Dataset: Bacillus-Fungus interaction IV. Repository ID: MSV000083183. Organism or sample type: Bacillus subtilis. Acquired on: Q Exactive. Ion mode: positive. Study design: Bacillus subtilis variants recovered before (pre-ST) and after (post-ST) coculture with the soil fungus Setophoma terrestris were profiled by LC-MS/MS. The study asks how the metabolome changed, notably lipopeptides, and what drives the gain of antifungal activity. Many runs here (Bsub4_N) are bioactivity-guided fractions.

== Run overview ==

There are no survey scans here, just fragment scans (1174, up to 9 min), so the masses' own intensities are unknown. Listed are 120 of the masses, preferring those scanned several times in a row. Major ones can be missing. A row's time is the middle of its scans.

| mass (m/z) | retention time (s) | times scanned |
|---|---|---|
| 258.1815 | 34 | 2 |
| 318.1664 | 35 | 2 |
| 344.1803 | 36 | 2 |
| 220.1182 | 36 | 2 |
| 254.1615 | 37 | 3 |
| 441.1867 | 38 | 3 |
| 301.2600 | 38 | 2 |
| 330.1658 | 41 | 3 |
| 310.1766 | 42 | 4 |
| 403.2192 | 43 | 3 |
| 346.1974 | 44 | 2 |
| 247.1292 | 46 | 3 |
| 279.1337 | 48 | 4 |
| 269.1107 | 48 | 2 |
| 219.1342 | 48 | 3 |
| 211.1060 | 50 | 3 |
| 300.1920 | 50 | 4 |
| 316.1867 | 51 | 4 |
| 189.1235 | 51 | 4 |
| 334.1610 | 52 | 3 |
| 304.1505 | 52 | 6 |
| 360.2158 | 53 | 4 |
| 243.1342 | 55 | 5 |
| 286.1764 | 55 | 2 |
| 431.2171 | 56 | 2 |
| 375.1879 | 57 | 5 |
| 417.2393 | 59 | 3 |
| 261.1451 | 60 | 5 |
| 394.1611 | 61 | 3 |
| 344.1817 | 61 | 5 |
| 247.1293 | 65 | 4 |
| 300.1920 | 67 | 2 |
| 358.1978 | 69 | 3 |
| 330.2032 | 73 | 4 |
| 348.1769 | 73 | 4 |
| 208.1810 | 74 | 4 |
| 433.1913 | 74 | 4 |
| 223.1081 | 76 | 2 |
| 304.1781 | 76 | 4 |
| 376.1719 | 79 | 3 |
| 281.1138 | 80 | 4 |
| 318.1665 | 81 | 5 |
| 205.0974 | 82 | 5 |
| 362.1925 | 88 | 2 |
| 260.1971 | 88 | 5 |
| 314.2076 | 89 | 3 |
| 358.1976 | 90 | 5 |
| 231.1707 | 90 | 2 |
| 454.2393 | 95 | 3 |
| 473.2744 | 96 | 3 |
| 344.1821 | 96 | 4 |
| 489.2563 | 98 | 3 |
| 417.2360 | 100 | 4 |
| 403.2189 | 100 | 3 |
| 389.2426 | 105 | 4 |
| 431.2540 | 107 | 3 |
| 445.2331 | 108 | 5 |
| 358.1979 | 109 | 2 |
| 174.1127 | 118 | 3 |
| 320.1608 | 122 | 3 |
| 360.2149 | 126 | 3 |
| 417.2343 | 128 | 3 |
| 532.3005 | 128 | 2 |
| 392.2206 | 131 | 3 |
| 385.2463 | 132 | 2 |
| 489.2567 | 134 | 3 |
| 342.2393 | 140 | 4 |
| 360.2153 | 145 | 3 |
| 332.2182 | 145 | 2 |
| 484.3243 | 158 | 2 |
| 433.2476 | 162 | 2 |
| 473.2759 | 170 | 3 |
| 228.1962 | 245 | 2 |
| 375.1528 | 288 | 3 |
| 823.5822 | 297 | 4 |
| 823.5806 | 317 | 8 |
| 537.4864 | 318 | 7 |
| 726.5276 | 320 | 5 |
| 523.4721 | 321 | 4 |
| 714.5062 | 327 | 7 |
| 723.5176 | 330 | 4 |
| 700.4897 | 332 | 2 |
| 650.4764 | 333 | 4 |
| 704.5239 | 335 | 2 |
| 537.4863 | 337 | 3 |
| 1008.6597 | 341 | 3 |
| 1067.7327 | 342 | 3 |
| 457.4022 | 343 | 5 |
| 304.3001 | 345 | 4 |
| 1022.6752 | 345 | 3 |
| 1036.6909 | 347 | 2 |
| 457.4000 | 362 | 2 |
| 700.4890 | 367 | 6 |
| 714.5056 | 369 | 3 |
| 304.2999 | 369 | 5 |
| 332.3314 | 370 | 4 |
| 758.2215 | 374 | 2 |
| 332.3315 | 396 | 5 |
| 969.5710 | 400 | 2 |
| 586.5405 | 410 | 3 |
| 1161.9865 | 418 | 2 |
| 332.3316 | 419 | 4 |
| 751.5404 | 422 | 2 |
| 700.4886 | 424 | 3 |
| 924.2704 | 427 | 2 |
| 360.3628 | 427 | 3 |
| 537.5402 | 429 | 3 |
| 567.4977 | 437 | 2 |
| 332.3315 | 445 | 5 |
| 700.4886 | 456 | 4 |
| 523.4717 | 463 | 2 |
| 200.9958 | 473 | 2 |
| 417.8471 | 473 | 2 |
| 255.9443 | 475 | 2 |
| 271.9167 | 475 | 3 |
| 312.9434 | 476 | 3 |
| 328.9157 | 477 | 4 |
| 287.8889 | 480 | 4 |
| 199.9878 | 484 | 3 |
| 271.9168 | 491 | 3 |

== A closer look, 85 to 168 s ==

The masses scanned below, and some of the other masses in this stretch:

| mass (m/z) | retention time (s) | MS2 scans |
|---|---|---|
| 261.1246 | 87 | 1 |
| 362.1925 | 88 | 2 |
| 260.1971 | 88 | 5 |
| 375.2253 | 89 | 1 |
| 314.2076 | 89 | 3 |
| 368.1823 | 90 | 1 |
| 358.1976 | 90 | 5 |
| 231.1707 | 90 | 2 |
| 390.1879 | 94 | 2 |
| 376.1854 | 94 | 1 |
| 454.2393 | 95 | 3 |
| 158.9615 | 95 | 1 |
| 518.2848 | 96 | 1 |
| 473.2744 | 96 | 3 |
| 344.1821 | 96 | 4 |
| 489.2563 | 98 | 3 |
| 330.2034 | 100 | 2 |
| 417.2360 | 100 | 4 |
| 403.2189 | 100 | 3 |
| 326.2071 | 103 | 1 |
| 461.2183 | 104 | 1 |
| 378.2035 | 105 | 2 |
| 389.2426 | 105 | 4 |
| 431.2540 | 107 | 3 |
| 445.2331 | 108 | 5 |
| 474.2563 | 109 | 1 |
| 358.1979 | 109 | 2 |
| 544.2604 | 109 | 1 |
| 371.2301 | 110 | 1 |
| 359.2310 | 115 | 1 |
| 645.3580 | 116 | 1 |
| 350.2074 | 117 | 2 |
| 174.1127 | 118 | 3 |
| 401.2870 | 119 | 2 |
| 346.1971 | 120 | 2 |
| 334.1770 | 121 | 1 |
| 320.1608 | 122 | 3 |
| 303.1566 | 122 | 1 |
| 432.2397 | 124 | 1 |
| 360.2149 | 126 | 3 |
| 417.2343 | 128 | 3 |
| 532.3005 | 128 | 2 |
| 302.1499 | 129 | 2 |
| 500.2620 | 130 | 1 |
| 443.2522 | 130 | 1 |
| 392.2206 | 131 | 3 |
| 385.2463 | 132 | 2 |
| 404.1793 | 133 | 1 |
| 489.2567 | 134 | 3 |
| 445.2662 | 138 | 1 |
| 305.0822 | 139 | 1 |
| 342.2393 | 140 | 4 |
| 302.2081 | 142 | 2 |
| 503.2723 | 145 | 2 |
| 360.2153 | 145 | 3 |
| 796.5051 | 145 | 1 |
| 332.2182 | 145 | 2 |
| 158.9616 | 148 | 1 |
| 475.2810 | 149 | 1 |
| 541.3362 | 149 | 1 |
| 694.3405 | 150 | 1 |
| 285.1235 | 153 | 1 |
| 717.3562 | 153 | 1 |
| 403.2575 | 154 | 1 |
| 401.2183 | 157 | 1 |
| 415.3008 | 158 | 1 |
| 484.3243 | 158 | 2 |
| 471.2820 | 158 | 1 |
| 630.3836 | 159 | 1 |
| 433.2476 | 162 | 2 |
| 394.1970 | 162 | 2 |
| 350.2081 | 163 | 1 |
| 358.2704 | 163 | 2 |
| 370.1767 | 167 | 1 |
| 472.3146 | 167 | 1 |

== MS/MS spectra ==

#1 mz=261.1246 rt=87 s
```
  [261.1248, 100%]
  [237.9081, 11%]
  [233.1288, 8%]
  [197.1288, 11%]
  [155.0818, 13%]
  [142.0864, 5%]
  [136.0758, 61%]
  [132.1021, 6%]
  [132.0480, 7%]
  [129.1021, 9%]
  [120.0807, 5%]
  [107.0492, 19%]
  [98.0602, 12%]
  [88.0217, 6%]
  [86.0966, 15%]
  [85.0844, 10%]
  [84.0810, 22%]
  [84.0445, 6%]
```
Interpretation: Tentatively cyclo(tyrosyl-prolyl), O=C1NC(Cc2ccc(O)cc2)C(=O)N2CCCC12 or a related isomer (C14H16N2O3, [M+H]+). This scan alone may not settle the call.
Assigned peaks: 261.1248 C14H17N2O3+ precursor; 233.1288 C13H17N2O2+ (CO lost); 155.0818 C7H11N2O2+; 142.0864 C7H12NO2+; 136.0758 C8H10NO+; 129.1021 C6H13N2O+; 120.0807 C8H10N+; 107.0492 C7H7O+; 98.0602 C5H8NO+; 86.0966 C5H12N+; 84.0810 C5H10N+; 84.0445 C4H6NO+

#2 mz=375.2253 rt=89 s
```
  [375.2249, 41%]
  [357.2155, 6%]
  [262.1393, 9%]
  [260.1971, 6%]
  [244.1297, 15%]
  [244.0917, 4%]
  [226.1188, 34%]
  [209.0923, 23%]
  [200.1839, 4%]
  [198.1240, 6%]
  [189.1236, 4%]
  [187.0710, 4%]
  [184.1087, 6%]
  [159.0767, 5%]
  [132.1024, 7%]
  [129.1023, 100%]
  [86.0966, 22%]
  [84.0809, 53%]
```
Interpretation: C16H31N4O6+; most likely C16H30N4O6 as [M+H]+. No structure assigned.
Assigned peaks: 375.2249 C16H31N4O6+ precursor; 262.1393 C10H20N3O5+; 260.1971 C12H26N3O3+; 244.1297 C10H18N3O4+; 226.1188 C10H16N3O3+; 198.1240 C9H16N3O2+; 184.1087 C8H14N3O2+; 159.0767 C6H11N2O3+; 132.1024 C6H14NO2+; 129.1023 C6H13N2O+; 86.0966 C5H12N+; 84.0809 C5H10N+
Possible structures for C16H30N4O6 [M+H]+ (probability): Asp-Lys-Leu, CC(C)CC(NC(=O)C(CCCCN)NC(=O)C(N)CC(=O)O)C(=O)O: 0.07; Asp-Lys-Ile, CCC(C)C(NC(=O)C(CCCCN)NC(=O)C(N)CC(=O)O)C(=O)O: 0.04; none of these: 0.89

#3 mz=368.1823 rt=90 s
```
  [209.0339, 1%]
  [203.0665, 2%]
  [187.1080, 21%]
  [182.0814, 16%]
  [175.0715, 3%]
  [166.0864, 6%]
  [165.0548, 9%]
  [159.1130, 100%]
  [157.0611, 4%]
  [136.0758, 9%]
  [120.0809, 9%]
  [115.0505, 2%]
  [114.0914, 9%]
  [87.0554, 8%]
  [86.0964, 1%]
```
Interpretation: Tentatively Ser-Val-Tyr, CC(C)C(NC(=O)C(N)CO)C(=O)NC(Cc1ccc(O)cc1)C(=O)O or a related isomer (C17H25N3O6, [M+H]+).
Assigned peaks: 187.1080 C8H15N2O3+; 182.0814 C9H12NO3+; 166.0864 C9H12NO2+; 165.0548 C9H9O3+; 159.1130 C7H15N2O2+; 136.0758 C8H10NO+; 120.0809 C8H10N+; 114.0914 C6H12NO+; 87.0554 C3H7N2O+
Possible structures for C17H25N3O6 [M+H]+ (probability): Ser-Val-Tyr, CC(C)C(NC(=O)C(N)CO)C(=O)NC(Cc1ccc(O)cc1)C(=O)O: 0.32; Val-Ser-Tyr, CC(C)C(N)C(=O)NC(CO)C(=O)NC(Cc1ccc(O)cc1)C(=O)O: 0.09; none of these: 0.59

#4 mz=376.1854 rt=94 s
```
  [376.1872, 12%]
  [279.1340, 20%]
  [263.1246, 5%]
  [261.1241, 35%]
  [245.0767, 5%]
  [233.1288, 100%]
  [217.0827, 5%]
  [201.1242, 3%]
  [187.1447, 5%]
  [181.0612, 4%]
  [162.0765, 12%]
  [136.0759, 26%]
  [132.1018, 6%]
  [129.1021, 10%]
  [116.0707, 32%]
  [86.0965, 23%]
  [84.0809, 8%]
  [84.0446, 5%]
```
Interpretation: Tentatively Pro-Tyr-Pro, O=C(NC(Cc1ccc(O)cc1)C(=O)N1CCCC1C(=O)O)C1CCCN1 or a related isomer (C19H25N3O5, [M+H]+).
Assigned peaks: 376.1872 C19H26N3O5+ precursor; 279.1340 C14H19N2O4+ (C5H7NO lost); 261.1241 C14H17N2O3+; 233.1288 C13H17N2O2+; 217.0827 C8H13N2O5+; 187.1447 C9H19N2O2+; 162.0765 C6H12NO4+; 136.0759 C8H10NO+; 132.1018 C6H14NO2+; 129.1021 C6H13N2O+; 116.0707 C5H10NO2+; 86.0965 C5H12N+; 84.0809 C5H10N+; 84.0446 C4H6NO+

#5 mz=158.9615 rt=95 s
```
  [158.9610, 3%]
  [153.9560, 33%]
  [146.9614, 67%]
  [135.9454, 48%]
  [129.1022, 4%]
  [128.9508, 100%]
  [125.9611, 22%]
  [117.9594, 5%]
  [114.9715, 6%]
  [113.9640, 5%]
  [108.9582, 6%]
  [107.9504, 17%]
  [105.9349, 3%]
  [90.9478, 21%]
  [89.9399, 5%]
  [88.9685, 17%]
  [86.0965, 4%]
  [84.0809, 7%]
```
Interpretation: Likely salt cluster ion.

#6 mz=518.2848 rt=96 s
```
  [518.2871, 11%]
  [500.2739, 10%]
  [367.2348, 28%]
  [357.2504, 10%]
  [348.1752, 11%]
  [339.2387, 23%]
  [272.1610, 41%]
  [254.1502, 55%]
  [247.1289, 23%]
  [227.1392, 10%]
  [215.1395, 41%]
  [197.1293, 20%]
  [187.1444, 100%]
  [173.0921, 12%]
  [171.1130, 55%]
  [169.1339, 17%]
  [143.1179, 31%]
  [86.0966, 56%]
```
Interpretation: Mass differences fit H2O to 500.2739. Fragments with one fitting formula: 173.0921 C7H13N2O3+, 171.1130 C8H15N2O2+, 169.1339 C9H17N2O+, 143.1179 C7H15N2O+, 86.0966 C5H12N+. Formula candidates: C27H40N3O7+ 0.11. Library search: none.

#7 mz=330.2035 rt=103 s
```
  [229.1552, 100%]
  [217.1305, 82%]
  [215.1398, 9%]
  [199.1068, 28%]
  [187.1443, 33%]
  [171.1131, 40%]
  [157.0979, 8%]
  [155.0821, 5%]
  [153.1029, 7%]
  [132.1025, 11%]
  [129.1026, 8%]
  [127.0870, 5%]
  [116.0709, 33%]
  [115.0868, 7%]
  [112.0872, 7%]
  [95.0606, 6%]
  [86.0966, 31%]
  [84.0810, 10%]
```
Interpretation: Fragments with one fitting formula: 171.1131 C8H15N2O2+, 157.0979 C7H13N2O2+, 155.0821 C7H11N2O2+, 153.1029 C8H13N2O+, 132.1025 C6H14NO2+, 129.1026 C6H13N2O+, 116.0709 C5H10NO2+, 115.0868 C5H11N2O+, 112.0872 C5H10N3+, 95.0606 C5H7N2+, 86.0966 C5H12N+, 84.0810 C5H10N+. Formula candidates: C15H28N3O5+ 0.47. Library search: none. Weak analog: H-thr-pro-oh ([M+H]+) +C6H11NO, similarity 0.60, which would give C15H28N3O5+.

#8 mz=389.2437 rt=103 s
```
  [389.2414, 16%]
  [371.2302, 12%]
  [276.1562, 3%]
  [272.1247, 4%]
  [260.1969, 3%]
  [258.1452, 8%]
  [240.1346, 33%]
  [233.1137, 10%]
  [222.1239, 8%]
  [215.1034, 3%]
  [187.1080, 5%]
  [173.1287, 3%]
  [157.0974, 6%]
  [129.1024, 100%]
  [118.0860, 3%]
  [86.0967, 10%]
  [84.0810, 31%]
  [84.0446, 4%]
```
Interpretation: Fragments with one fitting formula: 157.0974 C7H13N2O2+, 129.1024 C6H13N2O+, 86.0967 C5H12N+, 84.0810 C5H10N+. No formula scored well. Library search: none.

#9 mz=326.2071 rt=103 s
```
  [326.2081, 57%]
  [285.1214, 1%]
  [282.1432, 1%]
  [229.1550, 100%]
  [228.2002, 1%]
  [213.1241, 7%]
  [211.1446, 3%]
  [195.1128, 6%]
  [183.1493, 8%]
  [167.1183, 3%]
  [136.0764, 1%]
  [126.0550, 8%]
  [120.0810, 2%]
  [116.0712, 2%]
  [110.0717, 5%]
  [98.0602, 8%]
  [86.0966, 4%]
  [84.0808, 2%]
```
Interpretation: C16H28N3O4+; most likely C16H27N3O4 as [M+H]+. No structure assigned. Likely class: Polypeptides.
Assigned peaks: 326.2081 C16H28N3O4+ precursor; 229.1550 C11H21N2O3+ (C5H7NO lost); 213.1241 C10H17N2O3+; 195.1128 C10H15N2O2+; 183.1493 C10H19N2O+; 126.0550 C6H8NO2+; 110.0717 C5H8N3+; 98.0602 C5H8NO+
Possible structures for C16H27N3O4 [M+H]+ (probability): Pro-Ile-Pro, CCC(C)C(NC(=O)C1CCCN1)C(=O)N1CCCC1C(=O)O: 0.20; Pro-Pro-Ile, CCC(C)C(NC(=O)C1CCCN1C(=O)C1CCCN1)C(=O)O: 0.11; Pro-Leu-Pro, CC(C)CC(NC(=O)C1CCCN1)C(=O)N1CCCC1C(=O)O: 0.08; Pro-Pro-Leu, CC(C)CC(NC(=O)C1CCCN1C(=O)C1CCCN1)C(=O)O: 0.05; none of these: 0.56

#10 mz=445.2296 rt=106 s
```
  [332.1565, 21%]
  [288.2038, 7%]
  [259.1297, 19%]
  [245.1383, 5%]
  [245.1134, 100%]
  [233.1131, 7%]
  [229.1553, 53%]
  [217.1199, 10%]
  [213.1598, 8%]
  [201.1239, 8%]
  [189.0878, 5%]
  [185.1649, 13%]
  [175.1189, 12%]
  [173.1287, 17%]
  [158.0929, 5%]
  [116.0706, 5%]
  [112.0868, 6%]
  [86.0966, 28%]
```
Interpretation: Fragments with one fitting formula: 173.1287 C8H17N2O2+, 112.0868 C5H10N3+, 86.0966 C5H12N+. Formula candidates: C19H33N4O8+ 0.25. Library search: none.

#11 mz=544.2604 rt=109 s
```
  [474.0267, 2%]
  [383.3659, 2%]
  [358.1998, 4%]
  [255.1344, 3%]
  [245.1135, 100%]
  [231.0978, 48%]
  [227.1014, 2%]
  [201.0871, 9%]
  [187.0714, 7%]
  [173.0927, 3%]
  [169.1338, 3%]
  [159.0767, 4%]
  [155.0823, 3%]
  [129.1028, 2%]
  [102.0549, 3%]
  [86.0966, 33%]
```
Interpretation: C23H38N5O10+; most likely C23H37N5O10 as [M+H]+. No structure assigned.
Assigned peaks: 245.1135 C10H17N2O5+; 231.0978 C9H15N2O5+; 201.0871 C8H13N2O4+; 187.0714 C7H11N2O4+; 159.0767 C6H11N2O3+; 86.0966 C5H12N+

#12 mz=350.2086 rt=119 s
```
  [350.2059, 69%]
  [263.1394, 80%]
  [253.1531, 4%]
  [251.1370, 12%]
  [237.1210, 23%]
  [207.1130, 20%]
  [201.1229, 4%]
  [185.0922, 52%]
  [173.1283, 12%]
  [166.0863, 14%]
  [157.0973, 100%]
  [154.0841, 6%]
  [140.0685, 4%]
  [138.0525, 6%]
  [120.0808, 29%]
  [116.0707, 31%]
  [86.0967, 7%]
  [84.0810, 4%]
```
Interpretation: Fragments with one fitting formula: 157.0973 C7H13N2O2+, 120.0808 C8H10N+, 116.0707 C5H10NO2+, 86.0967 C5H12N+. Formula candidates: C18H28N3O4+ 0.08. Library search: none.

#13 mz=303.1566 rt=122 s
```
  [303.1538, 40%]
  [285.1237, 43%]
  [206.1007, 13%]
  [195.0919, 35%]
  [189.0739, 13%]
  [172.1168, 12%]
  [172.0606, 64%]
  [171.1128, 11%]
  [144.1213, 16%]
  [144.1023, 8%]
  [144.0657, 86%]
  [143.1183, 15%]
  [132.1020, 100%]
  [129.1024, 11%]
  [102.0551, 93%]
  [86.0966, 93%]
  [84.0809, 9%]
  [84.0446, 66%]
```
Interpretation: C13H23N2O6+; most likely C13H22N2O6 as [M+H]+. No structure assigned.
Assigned peaks: 303.1538 C13H23N2O6+ precursor; 172.0606 C7H10NO4+; 171.1128 C8H15N2O2+; 144.1023 C7H14NO2+; 144.0657 C6H10NO3+; 143.1183 C7H15N2O+; 132.1020 C6H14NO2+; 129.1024 C6H13N2O+; 102.0551 C4H8NO2+; 86.0966 C5H12N+; 84.0809 C5H10N+; 84.0446 C4H6NO+

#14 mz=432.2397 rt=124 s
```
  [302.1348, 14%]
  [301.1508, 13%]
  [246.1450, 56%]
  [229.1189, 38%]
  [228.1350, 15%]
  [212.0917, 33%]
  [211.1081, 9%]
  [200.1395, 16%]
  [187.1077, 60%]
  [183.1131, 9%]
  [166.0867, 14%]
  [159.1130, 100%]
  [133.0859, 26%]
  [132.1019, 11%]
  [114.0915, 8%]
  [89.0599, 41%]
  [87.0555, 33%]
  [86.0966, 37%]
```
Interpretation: Fragments with one fitting formula: 166.0867 C9H12NO2+, 159.1130 C7H15N2O2+, 133.0859 C6H13O3+, 132.1019 C6H14NO2+, 114.0915 C6H12NO+, 89.0599 C4H9O2+, 87.0555 C3H7N2O+, 86.0966 C5H12N+. No formula scored well. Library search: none.

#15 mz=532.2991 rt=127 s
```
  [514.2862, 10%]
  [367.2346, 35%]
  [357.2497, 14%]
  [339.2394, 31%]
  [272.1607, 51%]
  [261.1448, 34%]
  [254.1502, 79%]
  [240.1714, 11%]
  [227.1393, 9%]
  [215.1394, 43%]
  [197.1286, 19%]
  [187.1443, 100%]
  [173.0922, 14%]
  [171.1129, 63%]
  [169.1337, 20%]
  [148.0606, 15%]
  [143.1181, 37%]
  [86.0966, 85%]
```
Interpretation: Tentative composition C23H42N5O9+. This scan alone may not settle the call.
Assigned peaks: 514.2862 C23H40N5O8+ (H2O lost); 367.2346 C18H31N4O4+; 357.2497 C17H33N4O4+; 339.2394 C17H31N4O3+; 272.1607 C12H22N3O4+; 261.1448 C11H21N2O5+; 254.1502 C12H20N3O3+; 240.1714 C12H22N3O2+; 227.1393 C11H19N2O3+; 215.1394 C10H19N2O3+; 197.1286 C10H17N2O2+; 187.1443 C9H19N2O2+; 173.0922 C7H13N2O3+; 171.1129 C8H15N2O2+; 169.1337 C9H17N2O+; 148.0606 C5H10NO4+; 143.1181 C7H15N2O+; 86.0966 C5H12N+

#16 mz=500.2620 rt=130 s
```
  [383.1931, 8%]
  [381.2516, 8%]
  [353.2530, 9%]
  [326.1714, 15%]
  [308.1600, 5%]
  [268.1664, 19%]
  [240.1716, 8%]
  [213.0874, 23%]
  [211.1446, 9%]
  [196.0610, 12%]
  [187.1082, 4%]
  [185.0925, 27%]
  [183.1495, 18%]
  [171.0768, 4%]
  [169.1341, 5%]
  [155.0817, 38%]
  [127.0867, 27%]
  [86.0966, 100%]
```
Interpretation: Fragments with one fitting formula: 155.0817 C7H11N2O2+, 127.0867 C6H11N2O+, 86.0966 C5H12N+. No formula scored well. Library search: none.

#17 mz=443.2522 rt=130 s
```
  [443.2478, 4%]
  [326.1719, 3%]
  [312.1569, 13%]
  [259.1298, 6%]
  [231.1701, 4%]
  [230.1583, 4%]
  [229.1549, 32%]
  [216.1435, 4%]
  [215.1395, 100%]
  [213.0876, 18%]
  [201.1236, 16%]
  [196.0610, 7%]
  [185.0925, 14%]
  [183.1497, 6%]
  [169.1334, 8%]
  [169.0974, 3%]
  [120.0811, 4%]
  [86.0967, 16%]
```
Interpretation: C20H35N4O7+; most likely C20H34N4O7 as [M+H]+. No structure assigned.
Assigned peaks: 443.2478 C20H35N4O7+ precursor; 259.1298 C11H19N2O5+; 229.1549 C11H21N2O3+; 215.1395 C10H19N2O3+; 213.0876 C9H13N2O4+; 201.1236 C9H17N2O3+; 196.0610 C9H10NO4+; 185.0925 C8H13N2O3+; 183.1497 C10H19N2O+; 169.1334 C9H17N2O+; 86.0967 C5H12N+

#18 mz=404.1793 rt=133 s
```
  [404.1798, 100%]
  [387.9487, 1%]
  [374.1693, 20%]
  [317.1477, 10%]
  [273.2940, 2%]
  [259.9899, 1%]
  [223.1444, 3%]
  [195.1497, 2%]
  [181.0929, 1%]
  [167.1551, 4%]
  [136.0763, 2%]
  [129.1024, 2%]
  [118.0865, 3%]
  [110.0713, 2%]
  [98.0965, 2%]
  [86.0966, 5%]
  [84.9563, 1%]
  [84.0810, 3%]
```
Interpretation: Tentative composition C18H27N3NaO6+.
Assigned peaks: 404.1798 C18H27N3NaO6+ precursor; 374.1693 C17H25N3NaO5+ (CH2O lost); 317.1477 C15H22N2NaO4+ (C3H5NO2 lost); 223.1444 C12H19N2O2+; 195.1497 C11H19N2O+; 167.1551 C10H19N2+; 136.0763 C8H10NO+; 129.1024 C6H13N2O+; 118.0865 C5H12NO2+; 110.0713 C5H8N3+; 98.0965 C6H12N+; 86.0966 C5H12N+; 84.0810 C5H10N+

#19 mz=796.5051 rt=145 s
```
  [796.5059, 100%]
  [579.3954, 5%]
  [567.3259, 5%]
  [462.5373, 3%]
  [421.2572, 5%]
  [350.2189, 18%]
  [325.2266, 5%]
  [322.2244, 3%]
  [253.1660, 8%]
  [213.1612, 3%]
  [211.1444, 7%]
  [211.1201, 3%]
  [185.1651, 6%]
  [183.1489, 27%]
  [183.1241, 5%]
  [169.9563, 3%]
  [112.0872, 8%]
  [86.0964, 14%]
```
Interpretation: C36H66N11O9+; most likely C36H65N11O9 as [M+H]+. No structure assigned.
Assigned peaks: 796.5059 C36H66N11O9+ precursor; 567.3259 C25H43N8O7+; 322.2244 C16H28N5O2+; 253.1660 C12H21N4O2+; 211.1444 C11H19N2O2+; 185.1651 C10H21N2O+; 183.1489 C10H19N2O+; 183.1241 C8H15N4O+; 112.0872 C5H10N3+; 86.0964 C5H12N+

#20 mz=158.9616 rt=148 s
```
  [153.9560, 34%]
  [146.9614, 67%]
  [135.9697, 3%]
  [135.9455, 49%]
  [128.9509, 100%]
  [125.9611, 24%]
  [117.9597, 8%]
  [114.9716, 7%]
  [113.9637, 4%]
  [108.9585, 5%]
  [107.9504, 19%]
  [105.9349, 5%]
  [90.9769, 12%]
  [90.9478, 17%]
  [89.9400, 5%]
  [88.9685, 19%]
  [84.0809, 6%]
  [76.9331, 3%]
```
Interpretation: Likely salt cluster ion.

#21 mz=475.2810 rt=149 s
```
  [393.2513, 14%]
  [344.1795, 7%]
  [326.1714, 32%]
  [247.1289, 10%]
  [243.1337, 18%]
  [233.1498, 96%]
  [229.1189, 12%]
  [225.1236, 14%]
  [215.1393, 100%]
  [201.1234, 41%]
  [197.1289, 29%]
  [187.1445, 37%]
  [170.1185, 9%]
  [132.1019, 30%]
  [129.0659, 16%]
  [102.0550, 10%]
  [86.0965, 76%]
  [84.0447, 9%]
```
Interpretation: Formula candidates: C26H39N2O6+ 0.63. Assuming C26H39N2O6+: fragment formulas: 247.1289 C10H19N2O5+, 243.1337 C11H19N2O4+, 233.1498 C10H21N2O4+, 229.1189 C10H17N2O4+, 225.1236 C11H17N2O3+, 215.1393 C10H19N2O3+, 201.1234 C9H17N2O3+, 197.1289 C10H17N2O2+, 187.1445 C9H19N2O2+, 170.1185 C9H16NO2+, 132.1019 C6H14NO2+, 129.0659 C5H9N2O2+, 102.0550 C4H8NO2+, 86.0965 C5H12N+, 84.0447 C4H6NO+. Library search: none.

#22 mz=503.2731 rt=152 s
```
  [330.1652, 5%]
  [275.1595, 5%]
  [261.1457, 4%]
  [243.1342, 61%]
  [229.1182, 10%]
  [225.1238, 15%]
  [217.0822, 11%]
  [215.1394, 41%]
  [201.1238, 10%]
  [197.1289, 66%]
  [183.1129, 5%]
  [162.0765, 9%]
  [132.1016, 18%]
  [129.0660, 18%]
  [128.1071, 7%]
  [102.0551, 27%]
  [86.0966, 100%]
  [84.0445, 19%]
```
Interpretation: Tentatively CC(C)CC(N)C(=O)NC(CCC(=O)O)C(=O)NC(CCC(=O)O)C(=O)NC(CC(C)C)C(=O)O or a related isomer (C22H38N4O9, [M+H]+). Likely class: Polypeptides.
Assigned peaks: 330.1652 C14H24N3O6+; 275.1595 C12H23N2O5+; 261.1457 C11H21N2O5+; 243.1342 C11H19N2O4+; 229.1182 C10H17N2O4+; 225.1238 C11H17N2O3+; 217.0822 C8H13N2O5+; 215.1394 C10H19N2O3+; 201.1238 C9H17N2O3+; 197.1289 C10H17N2O2+; 183.1129 C9H15N2O2+; 162.0765 C6H12NO4+; 132.1016 C6H14NO2+; 129.0660 C5H9N2O2+; 128.1071 C7H14NO+; 102.0551 C4H8NO2+; 86.0966 C5H12N+; 84.0445 C4H6NO+
Possible structures for C22H38N4O9 [M+H]+ (probability): CC(C)CC(N)C(=O)NC(CCC(=O)O)C(=O)NC(CCC(=O)O)C(=O)NC(CC(C)C)C(=O)O: 0.34; none of these: 0.66

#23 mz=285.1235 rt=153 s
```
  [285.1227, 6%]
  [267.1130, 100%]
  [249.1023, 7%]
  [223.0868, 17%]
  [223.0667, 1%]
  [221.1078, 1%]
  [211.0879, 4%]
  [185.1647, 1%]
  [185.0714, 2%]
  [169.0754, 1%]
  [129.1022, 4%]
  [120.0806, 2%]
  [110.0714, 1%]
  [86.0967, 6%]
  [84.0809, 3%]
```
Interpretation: Tentatively Fusarindole D, O=C(CCC(O)CO)c1nccc2c1[nH]c1ccccc12 or a related isomer (C16H16N2O3, [M+H]+).
Assigned peaks: 285.1227 C16H17N2O3+ precursor; 267.1130 C16H15N2O2+ (H2O lost); 249.1023 C16H13N2O+ (2 H2O lost); 223.0868 C14H11N2O+ (C2H6O2 lost)
Possible structures for C16H16N2O3 [M+H]+ (probability): Fusarindole D, O=C(CCC(O)CO)c1nccc2c1[nH]c1ccccc12: 0.31; Fusarindole E, O=C(c1nccc2c1[nH]c1ccccc12)C(O)CCCO: 0.08; CC(O)C(O)CC(=O)c1nccc2c1[nH]c1ccccc12 (in silico): 0.03; none of these: 0.58

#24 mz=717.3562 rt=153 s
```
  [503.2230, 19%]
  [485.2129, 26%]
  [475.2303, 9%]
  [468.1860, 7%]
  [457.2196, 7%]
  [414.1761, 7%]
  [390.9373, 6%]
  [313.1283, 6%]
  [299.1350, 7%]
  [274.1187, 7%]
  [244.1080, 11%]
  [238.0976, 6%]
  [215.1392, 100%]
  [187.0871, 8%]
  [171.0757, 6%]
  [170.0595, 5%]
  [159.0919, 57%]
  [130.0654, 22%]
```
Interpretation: C33H49N8O10+; most likely C33H48N8O10 as [M+H]+. No structure assigned. Likely class: Polypeptides.
Assigned peaks: 313.1283 C15H21O7+; 274.1187 C14H16N3O3+; 244.1080 C13H14N3O2+; 238.0976 C14H12N3O+; 215.1392 C10H19N2O3+; 187.0871 C11H11N2O+; 170.0595 C11H8NO+; 159.0919 C10H11N2+; 130.0654 C9H8N+

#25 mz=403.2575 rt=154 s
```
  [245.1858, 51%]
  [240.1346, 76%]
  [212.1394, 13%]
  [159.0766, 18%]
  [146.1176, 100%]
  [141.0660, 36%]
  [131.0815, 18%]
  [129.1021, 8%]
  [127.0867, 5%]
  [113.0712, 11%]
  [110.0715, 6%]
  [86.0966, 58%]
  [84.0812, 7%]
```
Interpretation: Tentative composition C18H35N4O6+.
Assigned peaks: 245.1858 C12H25N2O3+; 240.1346 C11H18N3O3+; 212.1394 C10H18N3O2+; 159.0766 C6H11N2O3+; 146.1176 C7H16NO2+; 141.0660 C6H9N2O2+; 131.0815 C5H11N2O2+; 129.1021 C6H13N2O+; 127.0867 C6H11N2O+; 113.0712 C5H9N2O+; 110.0715 C5H8N3+; 86.0966 C5H12N+; 84.0812 C5H10N+

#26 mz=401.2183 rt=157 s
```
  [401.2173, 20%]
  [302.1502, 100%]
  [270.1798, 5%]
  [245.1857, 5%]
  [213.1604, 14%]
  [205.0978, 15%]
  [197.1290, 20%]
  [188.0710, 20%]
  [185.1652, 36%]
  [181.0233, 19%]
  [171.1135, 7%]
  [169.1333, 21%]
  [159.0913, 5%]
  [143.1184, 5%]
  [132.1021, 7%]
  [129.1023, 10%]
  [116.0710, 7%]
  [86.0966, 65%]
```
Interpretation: Tentatively CC(C)C(N)C(=O)N1CCCC1C(=O)NC(Cc1c[nH]c2ccccc12)C(=O)O or a related isomer (C21H28N4O4, [M+H]+). Likely class: Carboxylic acids and derivatives.
Assigned peaks: 401.2173 C21H29N4O4+ precursor; 302.1502 C16H20N3O3+ (C5H9NO lost); 213.1604 C11H21N2O2+; 205.0978 C11H13N2O2+; 197.1290 C10H17N2O2+; 188.0710 C11H10NO2+; 185.1652 C10H21N2O+; 171.1135 C8H15N2O2+; 169.1333 C9H17N2O+; 159.0913 C10H11N2+; 143.1184 C7H15N2O+; 132.1021 C6H14NO2+; 129.1023 C6H13N2O+; 116.0710 C5H10NO2+; 86.0966 C5H12N+

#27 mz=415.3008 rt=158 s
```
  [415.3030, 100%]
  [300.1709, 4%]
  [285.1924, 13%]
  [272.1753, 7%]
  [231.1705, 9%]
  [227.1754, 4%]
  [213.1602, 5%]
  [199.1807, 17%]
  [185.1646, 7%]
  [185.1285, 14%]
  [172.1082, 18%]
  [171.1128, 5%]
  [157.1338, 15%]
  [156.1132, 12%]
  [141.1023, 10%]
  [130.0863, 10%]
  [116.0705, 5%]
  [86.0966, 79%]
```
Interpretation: Fragments with one fitting formula: 172.1082 C7H14N3O2+, 171.1128 C8H15N2O2+, 157.1338 C8H17N2O+, 156.1132 C7H14N3O+, 141.1023 C7H13N2O+, 130.0863 C6H12NO2+, 116.0705 C5H10NO2+, 86.0966 C5H12N+. No formula scored well. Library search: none.

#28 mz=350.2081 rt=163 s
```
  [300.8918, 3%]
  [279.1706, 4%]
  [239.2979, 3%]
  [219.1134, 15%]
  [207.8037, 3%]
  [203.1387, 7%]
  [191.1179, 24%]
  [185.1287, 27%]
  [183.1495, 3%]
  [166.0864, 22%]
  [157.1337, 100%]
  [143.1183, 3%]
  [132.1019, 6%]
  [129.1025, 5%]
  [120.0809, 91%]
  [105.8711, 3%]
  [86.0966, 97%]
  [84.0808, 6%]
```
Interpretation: Tentatively Ala-Leu-Phe, CC(C)CC(NC(=O)C(C)N)C(=O)NC(Cc1ccccc1)C(=O)O or a related isomer (C18H27N3O4, [M+H]+).
Assigned peaks: 219.1134 C12H15N2O2+; 203.1387 C9H19N2O3+; 191.1179 C11H15N2O+; 185.1287 C9H17N2O2+; 166.0864 C9H12NO2+; 157.1337 C8H17N2O+; 132.1019 C6H14NO2+; 129.1025 C6H13N2O+; 120.0809 C8H10N+; 86.0966 C5H12N+; 84.0808 C5H10N+
Possible structures for C18H27N3O4 [M+H]+ (probability): Ala-Leu-Phe, CC(C)CC(NC(=O)C(C)N)C(=O)NC(Cc1ccccc1)C(=O)O: 0.40; Ala-Ile-Phe, CCC(C)C(NC(=O)C(C)N)C(=O)NC(Cc1ccccc1)C(=O)O: 0.04; Ala-Phe-Leu, CC(C)CC(NC(=O)C(Cc1ccccc1)NC(=O)C(C)N)C(=O)O: 0.03; none of these: 0.53

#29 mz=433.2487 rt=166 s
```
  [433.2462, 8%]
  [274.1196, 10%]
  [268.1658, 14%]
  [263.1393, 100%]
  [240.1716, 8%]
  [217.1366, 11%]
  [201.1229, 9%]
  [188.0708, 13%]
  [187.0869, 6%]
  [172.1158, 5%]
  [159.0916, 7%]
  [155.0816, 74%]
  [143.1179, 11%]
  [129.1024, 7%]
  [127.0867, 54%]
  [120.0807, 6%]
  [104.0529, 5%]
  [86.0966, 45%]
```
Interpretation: Fragments with one fitting formula: 159.0916 C10H11N2+, 155.0816 C7H11N2O2+, 143.1179 C7H15N2O+, 129.1024 C6H13N2O+, 127.0867 C6H11N2O+, 120.0807 C8H10N+, 86.0966 C5H12N+. Formula candidates: C19H37N4O5S+ 0.08. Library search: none.

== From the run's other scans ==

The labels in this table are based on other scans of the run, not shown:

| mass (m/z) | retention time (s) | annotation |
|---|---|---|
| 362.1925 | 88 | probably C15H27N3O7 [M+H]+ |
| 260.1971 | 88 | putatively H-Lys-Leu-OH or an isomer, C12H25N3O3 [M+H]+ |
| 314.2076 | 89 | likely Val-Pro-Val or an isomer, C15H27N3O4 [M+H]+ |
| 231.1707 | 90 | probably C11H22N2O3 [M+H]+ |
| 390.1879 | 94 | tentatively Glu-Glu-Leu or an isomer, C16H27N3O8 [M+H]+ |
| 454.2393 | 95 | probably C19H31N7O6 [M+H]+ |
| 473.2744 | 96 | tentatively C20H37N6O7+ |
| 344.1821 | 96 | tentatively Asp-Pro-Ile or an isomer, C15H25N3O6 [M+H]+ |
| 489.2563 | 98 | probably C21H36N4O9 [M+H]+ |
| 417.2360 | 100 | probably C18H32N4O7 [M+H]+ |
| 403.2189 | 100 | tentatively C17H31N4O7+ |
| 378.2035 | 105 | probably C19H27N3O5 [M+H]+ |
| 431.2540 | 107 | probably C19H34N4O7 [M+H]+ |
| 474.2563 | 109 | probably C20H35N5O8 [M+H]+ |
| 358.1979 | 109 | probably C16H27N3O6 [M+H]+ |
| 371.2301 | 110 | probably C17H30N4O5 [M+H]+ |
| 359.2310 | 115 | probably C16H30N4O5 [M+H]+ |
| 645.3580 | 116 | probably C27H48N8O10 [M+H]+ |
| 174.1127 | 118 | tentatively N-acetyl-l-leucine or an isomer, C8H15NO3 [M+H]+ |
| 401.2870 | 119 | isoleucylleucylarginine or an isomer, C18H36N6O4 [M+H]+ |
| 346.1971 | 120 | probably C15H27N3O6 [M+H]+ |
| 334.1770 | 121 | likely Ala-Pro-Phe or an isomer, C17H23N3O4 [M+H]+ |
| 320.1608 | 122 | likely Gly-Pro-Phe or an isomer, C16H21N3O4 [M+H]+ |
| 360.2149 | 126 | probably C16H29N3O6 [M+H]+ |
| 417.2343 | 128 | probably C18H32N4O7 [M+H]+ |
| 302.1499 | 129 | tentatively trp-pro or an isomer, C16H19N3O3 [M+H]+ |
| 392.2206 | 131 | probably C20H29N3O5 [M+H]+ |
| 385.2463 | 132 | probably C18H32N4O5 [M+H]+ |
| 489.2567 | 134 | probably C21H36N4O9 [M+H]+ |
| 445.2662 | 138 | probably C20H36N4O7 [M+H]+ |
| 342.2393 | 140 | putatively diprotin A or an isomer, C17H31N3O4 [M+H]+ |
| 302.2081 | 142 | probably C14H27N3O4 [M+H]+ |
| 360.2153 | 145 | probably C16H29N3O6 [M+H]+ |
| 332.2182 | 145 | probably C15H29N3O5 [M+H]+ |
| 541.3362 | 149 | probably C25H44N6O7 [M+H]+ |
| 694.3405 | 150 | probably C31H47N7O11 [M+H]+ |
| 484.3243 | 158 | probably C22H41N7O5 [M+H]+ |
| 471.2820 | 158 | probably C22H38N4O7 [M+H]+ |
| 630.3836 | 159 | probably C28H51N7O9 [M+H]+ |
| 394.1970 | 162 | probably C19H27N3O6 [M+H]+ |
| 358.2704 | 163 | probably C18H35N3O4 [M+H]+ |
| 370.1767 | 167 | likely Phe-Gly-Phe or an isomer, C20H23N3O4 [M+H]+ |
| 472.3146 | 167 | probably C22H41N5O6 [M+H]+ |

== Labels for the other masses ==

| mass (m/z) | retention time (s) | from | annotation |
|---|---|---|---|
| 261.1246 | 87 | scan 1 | tentatively cyclo(tyrosyl-prolyl) or an isomer, C14H16N2O3 [M+H]+ |
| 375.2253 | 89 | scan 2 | probably C16H30N4O6 [M+H]+ |
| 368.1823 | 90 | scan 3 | tentatively Ser-Val-Tyr or an isomer, C17H25N3O6 [M+H]+ |
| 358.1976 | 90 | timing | probably [M+H-NH3]+ of the molecule that gives 375.2253 (C16H30N4O6) |
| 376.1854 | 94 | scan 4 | tentatively Pro-Tyr-Pro or an isomer, C19H25N3O5 [M+H]+ |
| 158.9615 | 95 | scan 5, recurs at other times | probably a salt cluster ion (perhaps background, or a peak's tail) |
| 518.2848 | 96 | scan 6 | not assigned |
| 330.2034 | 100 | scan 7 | not assigned |
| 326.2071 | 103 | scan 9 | probably C16H27N3O4 [M+H]+ |
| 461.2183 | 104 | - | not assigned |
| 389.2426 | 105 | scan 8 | not assigned |
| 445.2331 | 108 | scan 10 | not assigned |
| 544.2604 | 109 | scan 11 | probably C23H37N5O10 [M+H]+ |
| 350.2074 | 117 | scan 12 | not assigned |
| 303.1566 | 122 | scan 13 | probably C13H22N2O6 [M+H]+ |
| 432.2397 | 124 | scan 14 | not assigned |
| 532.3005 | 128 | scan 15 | tentatively C23H42N5O9+ |
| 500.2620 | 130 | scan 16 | not assigned |
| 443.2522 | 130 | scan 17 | probably C20H34N4O7 [M+H]+ |
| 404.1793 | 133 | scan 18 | tentatively C18H27N3NaO6+ |
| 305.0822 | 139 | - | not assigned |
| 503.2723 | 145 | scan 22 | tentatively CC(C)CC(N)C(=O)NC(CCC(=O)O)C(=O)NC(CCC(=O)O)C(=O)NC(CC(C)C)C(=O)O or an isomer, C22H38N4O9 [M+H]+ |
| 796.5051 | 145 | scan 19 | probably C36H65N11O9 [M+H]+ |
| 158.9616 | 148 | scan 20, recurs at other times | probably a salt cluster ion (perhaps background, or a peak's tail) |
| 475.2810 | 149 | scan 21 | not assigned |
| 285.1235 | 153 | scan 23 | tentatively Fusarindole D or an isomer, C16H16N2O3 [M+H]+ |
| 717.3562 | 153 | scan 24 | probably C33H48N8O10 [M+H]+ |
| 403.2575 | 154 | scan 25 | tentatively C18H35N4O6+ |
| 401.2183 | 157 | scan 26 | tentatively CC(C)C(N)C(=O)N1CCCC1C(=O)NC(Cc1c[nH]c2ccccc12)C(=O)O or an isomer, C21H28N4O4 [M+H]+ |
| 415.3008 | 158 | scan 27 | not assigned |
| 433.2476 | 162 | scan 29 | not assigned |
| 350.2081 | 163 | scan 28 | tentatively Ala-Leu-Phe or an isomer, C18H27N3O4 [M+H]+ |

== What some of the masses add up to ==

- At 89 s, 2 masses probably come from one molecule, C16H30N4O6: 375.2253 [M+H]+ and 358.1976 [M+H-NH3]+.